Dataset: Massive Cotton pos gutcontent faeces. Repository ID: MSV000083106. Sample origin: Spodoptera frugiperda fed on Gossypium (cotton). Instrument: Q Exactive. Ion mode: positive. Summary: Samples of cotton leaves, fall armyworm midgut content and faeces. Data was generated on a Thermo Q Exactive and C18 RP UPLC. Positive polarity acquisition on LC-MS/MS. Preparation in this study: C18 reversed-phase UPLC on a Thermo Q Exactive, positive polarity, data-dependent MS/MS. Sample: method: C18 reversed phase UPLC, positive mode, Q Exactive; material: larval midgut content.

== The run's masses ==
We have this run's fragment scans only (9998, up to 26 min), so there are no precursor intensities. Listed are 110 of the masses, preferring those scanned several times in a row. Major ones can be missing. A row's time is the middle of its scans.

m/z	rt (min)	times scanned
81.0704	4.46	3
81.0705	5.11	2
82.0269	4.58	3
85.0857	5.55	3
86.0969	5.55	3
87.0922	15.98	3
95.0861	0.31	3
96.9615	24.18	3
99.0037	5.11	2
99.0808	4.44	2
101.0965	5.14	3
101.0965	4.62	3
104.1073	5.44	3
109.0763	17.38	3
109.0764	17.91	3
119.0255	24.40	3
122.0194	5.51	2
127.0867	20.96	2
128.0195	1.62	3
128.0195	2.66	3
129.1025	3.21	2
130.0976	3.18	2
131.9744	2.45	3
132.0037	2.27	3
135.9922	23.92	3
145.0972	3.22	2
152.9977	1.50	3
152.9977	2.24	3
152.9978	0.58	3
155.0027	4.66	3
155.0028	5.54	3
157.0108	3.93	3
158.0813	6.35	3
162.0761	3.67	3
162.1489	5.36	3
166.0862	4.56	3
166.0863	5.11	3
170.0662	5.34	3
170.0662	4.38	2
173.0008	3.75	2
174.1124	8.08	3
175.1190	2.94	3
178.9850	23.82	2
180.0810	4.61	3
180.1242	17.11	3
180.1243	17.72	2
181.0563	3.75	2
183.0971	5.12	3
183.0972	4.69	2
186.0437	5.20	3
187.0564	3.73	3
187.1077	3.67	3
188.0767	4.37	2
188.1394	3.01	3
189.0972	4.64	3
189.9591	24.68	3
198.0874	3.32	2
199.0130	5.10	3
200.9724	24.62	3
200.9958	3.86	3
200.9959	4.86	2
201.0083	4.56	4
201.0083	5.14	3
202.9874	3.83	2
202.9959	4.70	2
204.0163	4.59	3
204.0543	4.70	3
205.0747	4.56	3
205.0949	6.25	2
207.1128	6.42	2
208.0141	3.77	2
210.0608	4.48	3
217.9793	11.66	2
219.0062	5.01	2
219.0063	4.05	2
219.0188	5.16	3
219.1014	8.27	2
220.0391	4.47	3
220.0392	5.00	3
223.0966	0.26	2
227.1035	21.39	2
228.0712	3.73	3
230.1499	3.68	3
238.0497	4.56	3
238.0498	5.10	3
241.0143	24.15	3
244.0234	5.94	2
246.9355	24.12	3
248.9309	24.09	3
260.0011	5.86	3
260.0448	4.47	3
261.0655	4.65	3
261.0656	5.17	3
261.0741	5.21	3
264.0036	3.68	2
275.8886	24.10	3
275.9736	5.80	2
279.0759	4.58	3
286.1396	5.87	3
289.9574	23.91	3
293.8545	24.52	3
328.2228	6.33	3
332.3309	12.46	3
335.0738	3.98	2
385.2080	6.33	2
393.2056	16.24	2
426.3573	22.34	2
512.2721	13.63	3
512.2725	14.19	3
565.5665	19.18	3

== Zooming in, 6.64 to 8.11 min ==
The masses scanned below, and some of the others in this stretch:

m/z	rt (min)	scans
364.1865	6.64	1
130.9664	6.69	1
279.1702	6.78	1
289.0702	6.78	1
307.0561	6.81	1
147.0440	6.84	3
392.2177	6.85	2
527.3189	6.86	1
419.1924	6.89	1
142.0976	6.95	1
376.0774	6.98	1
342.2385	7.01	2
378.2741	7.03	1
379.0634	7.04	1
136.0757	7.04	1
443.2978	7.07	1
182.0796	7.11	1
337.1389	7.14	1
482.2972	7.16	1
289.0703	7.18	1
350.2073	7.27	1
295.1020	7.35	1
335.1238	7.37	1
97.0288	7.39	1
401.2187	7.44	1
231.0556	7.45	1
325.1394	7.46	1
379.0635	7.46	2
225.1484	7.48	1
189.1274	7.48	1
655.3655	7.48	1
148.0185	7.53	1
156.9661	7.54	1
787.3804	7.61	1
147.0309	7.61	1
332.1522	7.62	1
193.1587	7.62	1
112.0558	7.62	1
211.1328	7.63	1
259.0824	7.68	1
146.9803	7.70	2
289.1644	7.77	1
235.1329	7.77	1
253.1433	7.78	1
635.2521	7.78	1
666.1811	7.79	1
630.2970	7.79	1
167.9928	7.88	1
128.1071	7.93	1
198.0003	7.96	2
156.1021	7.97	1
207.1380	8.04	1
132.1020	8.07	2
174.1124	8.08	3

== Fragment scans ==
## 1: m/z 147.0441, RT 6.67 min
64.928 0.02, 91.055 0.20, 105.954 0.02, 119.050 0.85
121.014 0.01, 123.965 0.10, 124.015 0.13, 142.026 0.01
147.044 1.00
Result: Peaks explained: 119.050 C8H7O+, 91.055 C7H7+. Composition C9H7O2+; not identified further.

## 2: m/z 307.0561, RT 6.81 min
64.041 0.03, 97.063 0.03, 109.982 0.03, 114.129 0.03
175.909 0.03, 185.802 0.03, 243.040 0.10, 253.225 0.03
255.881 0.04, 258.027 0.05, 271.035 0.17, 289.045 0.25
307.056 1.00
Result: Neutral losses: H2O to 289.045, CH2O2 + H2O to 243.040.

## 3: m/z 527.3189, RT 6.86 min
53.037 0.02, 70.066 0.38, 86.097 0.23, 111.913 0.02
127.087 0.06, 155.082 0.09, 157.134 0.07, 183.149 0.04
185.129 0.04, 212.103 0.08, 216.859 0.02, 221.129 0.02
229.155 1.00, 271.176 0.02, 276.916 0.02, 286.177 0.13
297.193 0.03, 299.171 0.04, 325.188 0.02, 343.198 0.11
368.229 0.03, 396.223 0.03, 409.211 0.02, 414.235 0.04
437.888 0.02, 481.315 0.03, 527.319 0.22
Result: Assigned product ions: 229.155 C11H21N2O3+, 70.066 C4H8N+. Ion C24H43N6O7+, likely [M+H]+ of C24H42N6O7; structure open. Class: Polypeptides.

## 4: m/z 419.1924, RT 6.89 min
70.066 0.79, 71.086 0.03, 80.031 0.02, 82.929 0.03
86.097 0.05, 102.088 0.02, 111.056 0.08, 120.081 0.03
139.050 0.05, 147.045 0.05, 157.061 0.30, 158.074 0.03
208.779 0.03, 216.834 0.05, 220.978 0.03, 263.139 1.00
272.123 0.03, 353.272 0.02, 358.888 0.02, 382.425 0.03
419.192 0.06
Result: Ion C20H27N4O6+, likely [M+H]+ of C20H26N4O6; structure open.

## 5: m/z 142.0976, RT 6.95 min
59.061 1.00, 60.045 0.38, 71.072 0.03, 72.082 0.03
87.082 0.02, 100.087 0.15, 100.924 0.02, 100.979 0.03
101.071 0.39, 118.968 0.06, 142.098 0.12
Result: Composition C6H12N3O+; not identified further. Class: Carboxylic acids and derivatives.

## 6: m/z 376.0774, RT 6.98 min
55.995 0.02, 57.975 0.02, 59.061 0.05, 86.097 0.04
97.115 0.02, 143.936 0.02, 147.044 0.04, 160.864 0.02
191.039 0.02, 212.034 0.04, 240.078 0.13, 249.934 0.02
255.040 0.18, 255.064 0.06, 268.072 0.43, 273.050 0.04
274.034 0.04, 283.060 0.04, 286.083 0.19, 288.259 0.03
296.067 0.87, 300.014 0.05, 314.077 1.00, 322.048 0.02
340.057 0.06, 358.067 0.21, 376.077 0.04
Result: Ion formula probably C16H14N3O8+.

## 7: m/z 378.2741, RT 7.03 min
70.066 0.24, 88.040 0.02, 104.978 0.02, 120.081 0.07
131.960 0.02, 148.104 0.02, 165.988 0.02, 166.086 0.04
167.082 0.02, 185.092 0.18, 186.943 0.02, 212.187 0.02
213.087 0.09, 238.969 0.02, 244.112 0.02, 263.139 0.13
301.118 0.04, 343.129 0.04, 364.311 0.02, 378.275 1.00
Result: Small ions: 167.082 C8H11N2O2+, 120.081 C8H10N+, 88.040 C3H6NO2+, 70.066 C4H8N+. Often a marker: 120.081 (phenylalanine immonium), 70.066 (proline immonium); isomers are possible. Ranked ion formulas (unconfirmed): C21H36N3O3+, score 0.14.

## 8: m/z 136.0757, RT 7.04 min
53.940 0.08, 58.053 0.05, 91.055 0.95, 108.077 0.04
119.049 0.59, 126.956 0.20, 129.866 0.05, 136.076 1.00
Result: Fragments: 119.049 C8H7O+, 91.055 C7H7+. Composition C8H10NO+; not identified further.

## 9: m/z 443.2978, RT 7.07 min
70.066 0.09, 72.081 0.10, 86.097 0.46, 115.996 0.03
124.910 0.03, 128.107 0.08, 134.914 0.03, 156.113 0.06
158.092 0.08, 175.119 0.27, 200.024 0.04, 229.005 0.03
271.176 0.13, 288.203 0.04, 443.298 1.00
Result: Assigned product ions: 271.176 C12H23N4O3+, 175.119 C6H15N4O2+, 86.097 C5H12N+, 72.081 C4H10N+. Ion C20H39N6O5+, likely [M+H]+ of C20H38N6O5; structure open.

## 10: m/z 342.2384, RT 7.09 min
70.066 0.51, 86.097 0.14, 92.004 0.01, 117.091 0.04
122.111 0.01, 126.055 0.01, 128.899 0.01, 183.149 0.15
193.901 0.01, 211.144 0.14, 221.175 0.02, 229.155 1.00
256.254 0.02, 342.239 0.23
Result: Fragment formulas: 229.155 C11H21N2O3+, 211.144 C11H19N2O2+, 183.149 C10H19N2O+, 70.066 C4H8N+. Level 2: diprotin A | C17H31N3O4 | [M+H]+ | CCC(C)C(N)C(=O)N1CCCC1C(=O)NC(C(=O)O)C(C)CC Regioisomers cannot be ruled out by MS2. Compound class: Organic acids and derivatives > Carboxylic acids and derivatives.

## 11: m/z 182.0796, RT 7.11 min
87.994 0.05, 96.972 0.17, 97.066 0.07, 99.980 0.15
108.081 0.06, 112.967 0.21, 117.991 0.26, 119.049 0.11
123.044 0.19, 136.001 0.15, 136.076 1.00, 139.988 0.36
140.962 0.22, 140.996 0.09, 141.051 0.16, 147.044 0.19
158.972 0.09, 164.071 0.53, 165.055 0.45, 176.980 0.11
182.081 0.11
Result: Neutral losses: NH3 to 165.055, H2O to 164.071, H2O + NH3 to 147.044. Small ions: 136.076 C8H10NO+, 123.044 C7H7O2+, 108.081 C7H10N+, 97.066 C6H9O+. Often a marker: 136.076 (tyrosine immonium); isomers are possible.

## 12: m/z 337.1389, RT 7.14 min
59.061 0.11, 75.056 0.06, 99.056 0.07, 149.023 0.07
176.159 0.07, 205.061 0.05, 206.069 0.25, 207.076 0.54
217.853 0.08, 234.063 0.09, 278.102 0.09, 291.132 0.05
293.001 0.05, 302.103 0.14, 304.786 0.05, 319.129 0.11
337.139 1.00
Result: Assigned product ions: 302.103 C16H16NO5+, 207.076 C10H11N2O3+. Ion formula probably C16H21N2O6+.

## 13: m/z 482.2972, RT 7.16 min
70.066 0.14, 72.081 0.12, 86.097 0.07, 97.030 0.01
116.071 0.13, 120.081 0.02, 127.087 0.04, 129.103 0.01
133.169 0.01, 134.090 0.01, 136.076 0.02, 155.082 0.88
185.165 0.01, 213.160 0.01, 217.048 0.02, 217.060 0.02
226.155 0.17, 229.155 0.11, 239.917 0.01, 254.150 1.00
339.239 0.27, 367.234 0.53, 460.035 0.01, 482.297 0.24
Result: Ion C23H40N5O6+, likely [M+H]+ of C23H39N5O6; structure open. Class: Polypeptides.

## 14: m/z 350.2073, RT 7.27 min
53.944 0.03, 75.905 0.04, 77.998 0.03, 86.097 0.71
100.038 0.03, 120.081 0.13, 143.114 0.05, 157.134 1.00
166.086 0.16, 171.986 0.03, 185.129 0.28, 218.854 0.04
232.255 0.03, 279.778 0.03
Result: Assigned ions: 185.129 C9H17N2O2+, 166.086 C9H12NO2+, 157.134 C8H17N2O+, 120.081 C8H10N+, 86.097 C5H12N+. Likely Ile-Ala-Phe, CCC(C)C(N)C(=O)NC(C)C(=O)NC(Cc1ccccc1)C(=O)O or a close isomer (C18H27N3O4, [M+H]+). Class: Polypeptides.

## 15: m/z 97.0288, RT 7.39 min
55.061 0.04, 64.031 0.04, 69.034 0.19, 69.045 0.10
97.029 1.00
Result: Neutral losses: CO to 69.034. Ion formula probably C5H5O2+.
Ranked candidates for C5H4O2 [M+H]+:
- Furfural, O=Cc1ccco1 0.34
- not listed 0.66

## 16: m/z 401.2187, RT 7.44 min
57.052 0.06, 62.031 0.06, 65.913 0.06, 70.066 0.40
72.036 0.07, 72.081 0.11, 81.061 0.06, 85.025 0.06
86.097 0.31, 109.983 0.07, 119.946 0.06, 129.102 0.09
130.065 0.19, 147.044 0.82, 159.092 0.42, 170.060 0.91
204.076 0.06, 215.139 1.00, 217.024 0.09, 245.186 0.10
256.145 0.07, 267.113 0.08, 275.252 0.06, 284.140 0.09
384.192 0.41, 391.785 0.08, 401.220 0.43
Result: [M+H]+ of C21H28N4O4; a weak lead is CC(C)C(NC(=O)C1CCCN1C(=O)C(N)Cc1c[nH]c2ccccc12)C(=O)O or something close to it.

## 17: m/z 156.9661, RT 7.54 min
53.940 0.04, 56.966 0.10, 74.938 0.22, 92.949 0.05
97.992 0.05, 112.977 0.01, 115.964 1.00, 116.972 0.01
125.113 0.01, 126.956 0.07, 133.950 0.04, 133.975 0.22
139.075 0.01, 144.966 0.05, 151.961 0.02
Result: Reads as inorganic or metal-containing ion.

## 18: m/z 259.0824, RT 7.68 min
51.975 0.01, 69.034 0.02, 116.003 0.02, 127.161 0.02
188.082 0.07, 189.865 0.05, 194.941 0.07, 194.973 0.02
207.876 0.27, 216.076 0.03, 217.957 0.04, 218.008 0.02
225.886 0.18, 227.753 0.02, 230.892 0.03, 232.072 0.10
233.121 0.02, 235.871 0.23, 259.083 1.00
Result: Neutral losses: HCN to 232.072, HNCO to 216.076. Small ions: 69.034 C4H5O+.

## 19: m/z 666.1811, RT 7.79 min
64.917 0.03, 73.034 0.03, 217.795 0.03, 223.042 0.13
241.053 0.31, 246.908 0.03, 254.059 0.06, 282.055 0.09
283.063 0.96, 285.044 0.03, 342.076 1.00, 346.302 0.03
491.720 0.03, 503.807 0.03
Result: Neutral losses: C12H20O10 to 342.076. Ranked ion formulas (unconfirmed): C33H32NO14+, score 0.59.

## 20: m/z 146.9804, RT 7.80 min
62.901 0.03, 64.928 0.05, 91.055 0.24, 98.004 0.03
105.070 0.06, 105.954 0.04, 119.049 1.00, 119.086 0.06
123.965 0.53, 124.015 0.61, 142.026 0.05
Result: Unknown.

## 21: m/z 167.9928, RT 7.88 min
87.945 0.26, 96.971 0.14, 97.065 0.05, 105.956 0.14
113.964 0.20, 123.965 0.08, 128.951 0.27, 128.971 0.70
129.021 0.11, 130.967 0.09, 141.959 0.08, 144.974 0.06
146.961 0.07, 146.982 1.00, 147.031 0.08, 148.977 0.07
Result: Reads as inorganic or metal-containing ion.

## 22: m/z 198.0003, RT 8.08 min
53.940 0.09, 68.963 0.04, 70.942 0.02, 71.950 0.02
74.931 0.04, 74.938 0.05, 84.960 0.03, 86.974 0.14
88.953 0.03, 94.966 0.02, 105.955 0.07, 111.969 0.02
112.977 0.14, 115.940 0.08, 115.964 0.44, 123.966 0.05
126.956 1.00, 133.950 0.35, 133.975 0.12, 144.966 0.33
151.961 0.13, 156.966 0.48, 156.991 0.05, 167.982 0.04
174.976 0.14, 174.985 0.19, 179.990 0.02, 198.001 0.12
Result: Reads as inorganic or metal-containing ion.

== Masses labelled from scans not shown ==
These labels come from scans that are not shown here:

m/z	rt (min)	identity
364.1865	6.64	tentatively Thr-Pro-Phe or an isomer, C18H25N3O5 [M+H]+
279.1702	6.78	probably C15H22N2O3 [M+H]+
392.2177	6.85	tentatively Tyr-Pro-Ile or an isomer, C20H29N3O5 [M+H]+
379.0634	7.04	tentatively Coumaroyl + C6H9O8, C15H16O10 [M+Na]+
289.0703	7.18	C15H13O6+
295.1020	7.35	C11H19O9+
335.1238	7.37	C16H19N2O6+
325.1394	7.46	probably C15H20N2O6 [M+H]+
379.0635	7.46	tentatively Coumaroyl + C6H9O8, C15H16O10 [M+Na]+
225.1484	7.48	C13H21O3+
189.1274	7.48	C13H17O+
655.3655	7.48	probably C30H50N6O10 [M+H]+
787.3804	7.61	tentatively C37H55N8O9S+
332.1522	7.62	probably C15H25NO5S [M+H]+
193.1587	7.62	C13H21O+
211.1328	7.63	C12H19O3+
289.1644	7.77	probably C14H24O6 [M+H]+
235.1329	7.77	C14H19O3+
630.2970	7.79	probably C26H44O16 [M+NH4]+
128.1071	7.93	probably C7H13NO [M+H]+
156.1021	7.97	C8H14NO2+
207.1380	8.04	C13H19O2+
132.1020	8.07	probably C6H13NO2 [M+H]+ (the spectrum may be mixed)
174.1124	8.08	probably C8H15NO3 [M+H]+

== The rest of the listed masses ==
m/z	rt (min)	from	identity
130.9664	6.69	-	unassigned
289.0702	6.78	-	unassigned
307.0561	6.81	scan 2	unassigned
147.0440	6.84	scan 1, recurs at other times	C9H7O2+ (perhaps background, or a peak's tail)
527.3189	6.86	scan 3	probably C24H42N6O7 [M+H]+
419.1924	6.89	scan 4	probably C20H26N4O6 [M+H]+
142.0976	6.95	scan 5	C6H12N3O+
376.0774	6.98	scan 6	tentatively C16H14N3O8+
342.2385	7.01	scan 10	putatively diprotin A or an isomer, C17H31N3O4 [M+H]+
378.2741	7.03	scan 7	unassigned
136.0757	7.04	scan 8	C8H10NO+
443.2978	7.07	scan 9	probably C20H38N6O5 [M+H]+
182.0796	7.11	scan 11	unassigned
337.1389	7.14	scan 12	tentatively C16H21N2O6+
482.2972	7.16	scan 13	probably C23H39N5O6 [M+H]+
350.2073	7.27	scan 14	likely Ile-Ala-Phe or an isomer, C18H27N3O4 [M+H]+
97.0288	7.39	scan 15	tentatively C5H5O2+
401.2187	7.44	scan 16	tentatively CC(C)C(NC(=O)C1CCCN1C(=O)C(N)Cc1c[nH]c2ccccc12)C(=O)O or an isomer, C21H28N4O4 [M+H]+
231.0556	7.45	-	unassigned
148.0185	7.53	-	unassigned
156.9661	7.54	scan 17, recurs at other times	probably an inorganic or metal-containing ion (perhaps background, or a peak's tail)
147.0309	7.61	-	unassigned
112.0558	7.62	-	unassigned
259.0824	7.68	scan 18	unassigned
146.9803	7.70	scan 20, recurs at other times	unassigned (perhaps background, or a peak's tail)
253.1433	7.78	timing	probably [M+H-2H2O]+ of the molecule that gives 289.1644 (C14H24O6)
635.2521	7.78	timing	probably [M+Na]+ of the molecule that gives 630.2970 (C26H44O16)
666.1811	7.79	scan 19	unassigned
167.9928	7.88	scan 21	probably an inorganic or metal-containing ion
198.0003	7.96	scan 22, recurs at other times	probably an inorganic or metal-containing ion (perhaps background, or a peak's tail)

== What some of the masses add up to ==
- At 7.77 min, 2 masses probably come from one molecule, C14H24O6: 289.1644 [M+H]+ and 253.1433 [M+H-2H2O]+.
- At 7.79 min, 2 masses probably come from one molecule, C26H44O16: 630.2970 [M+NH4]+ and 635.2521 [M+Na]+.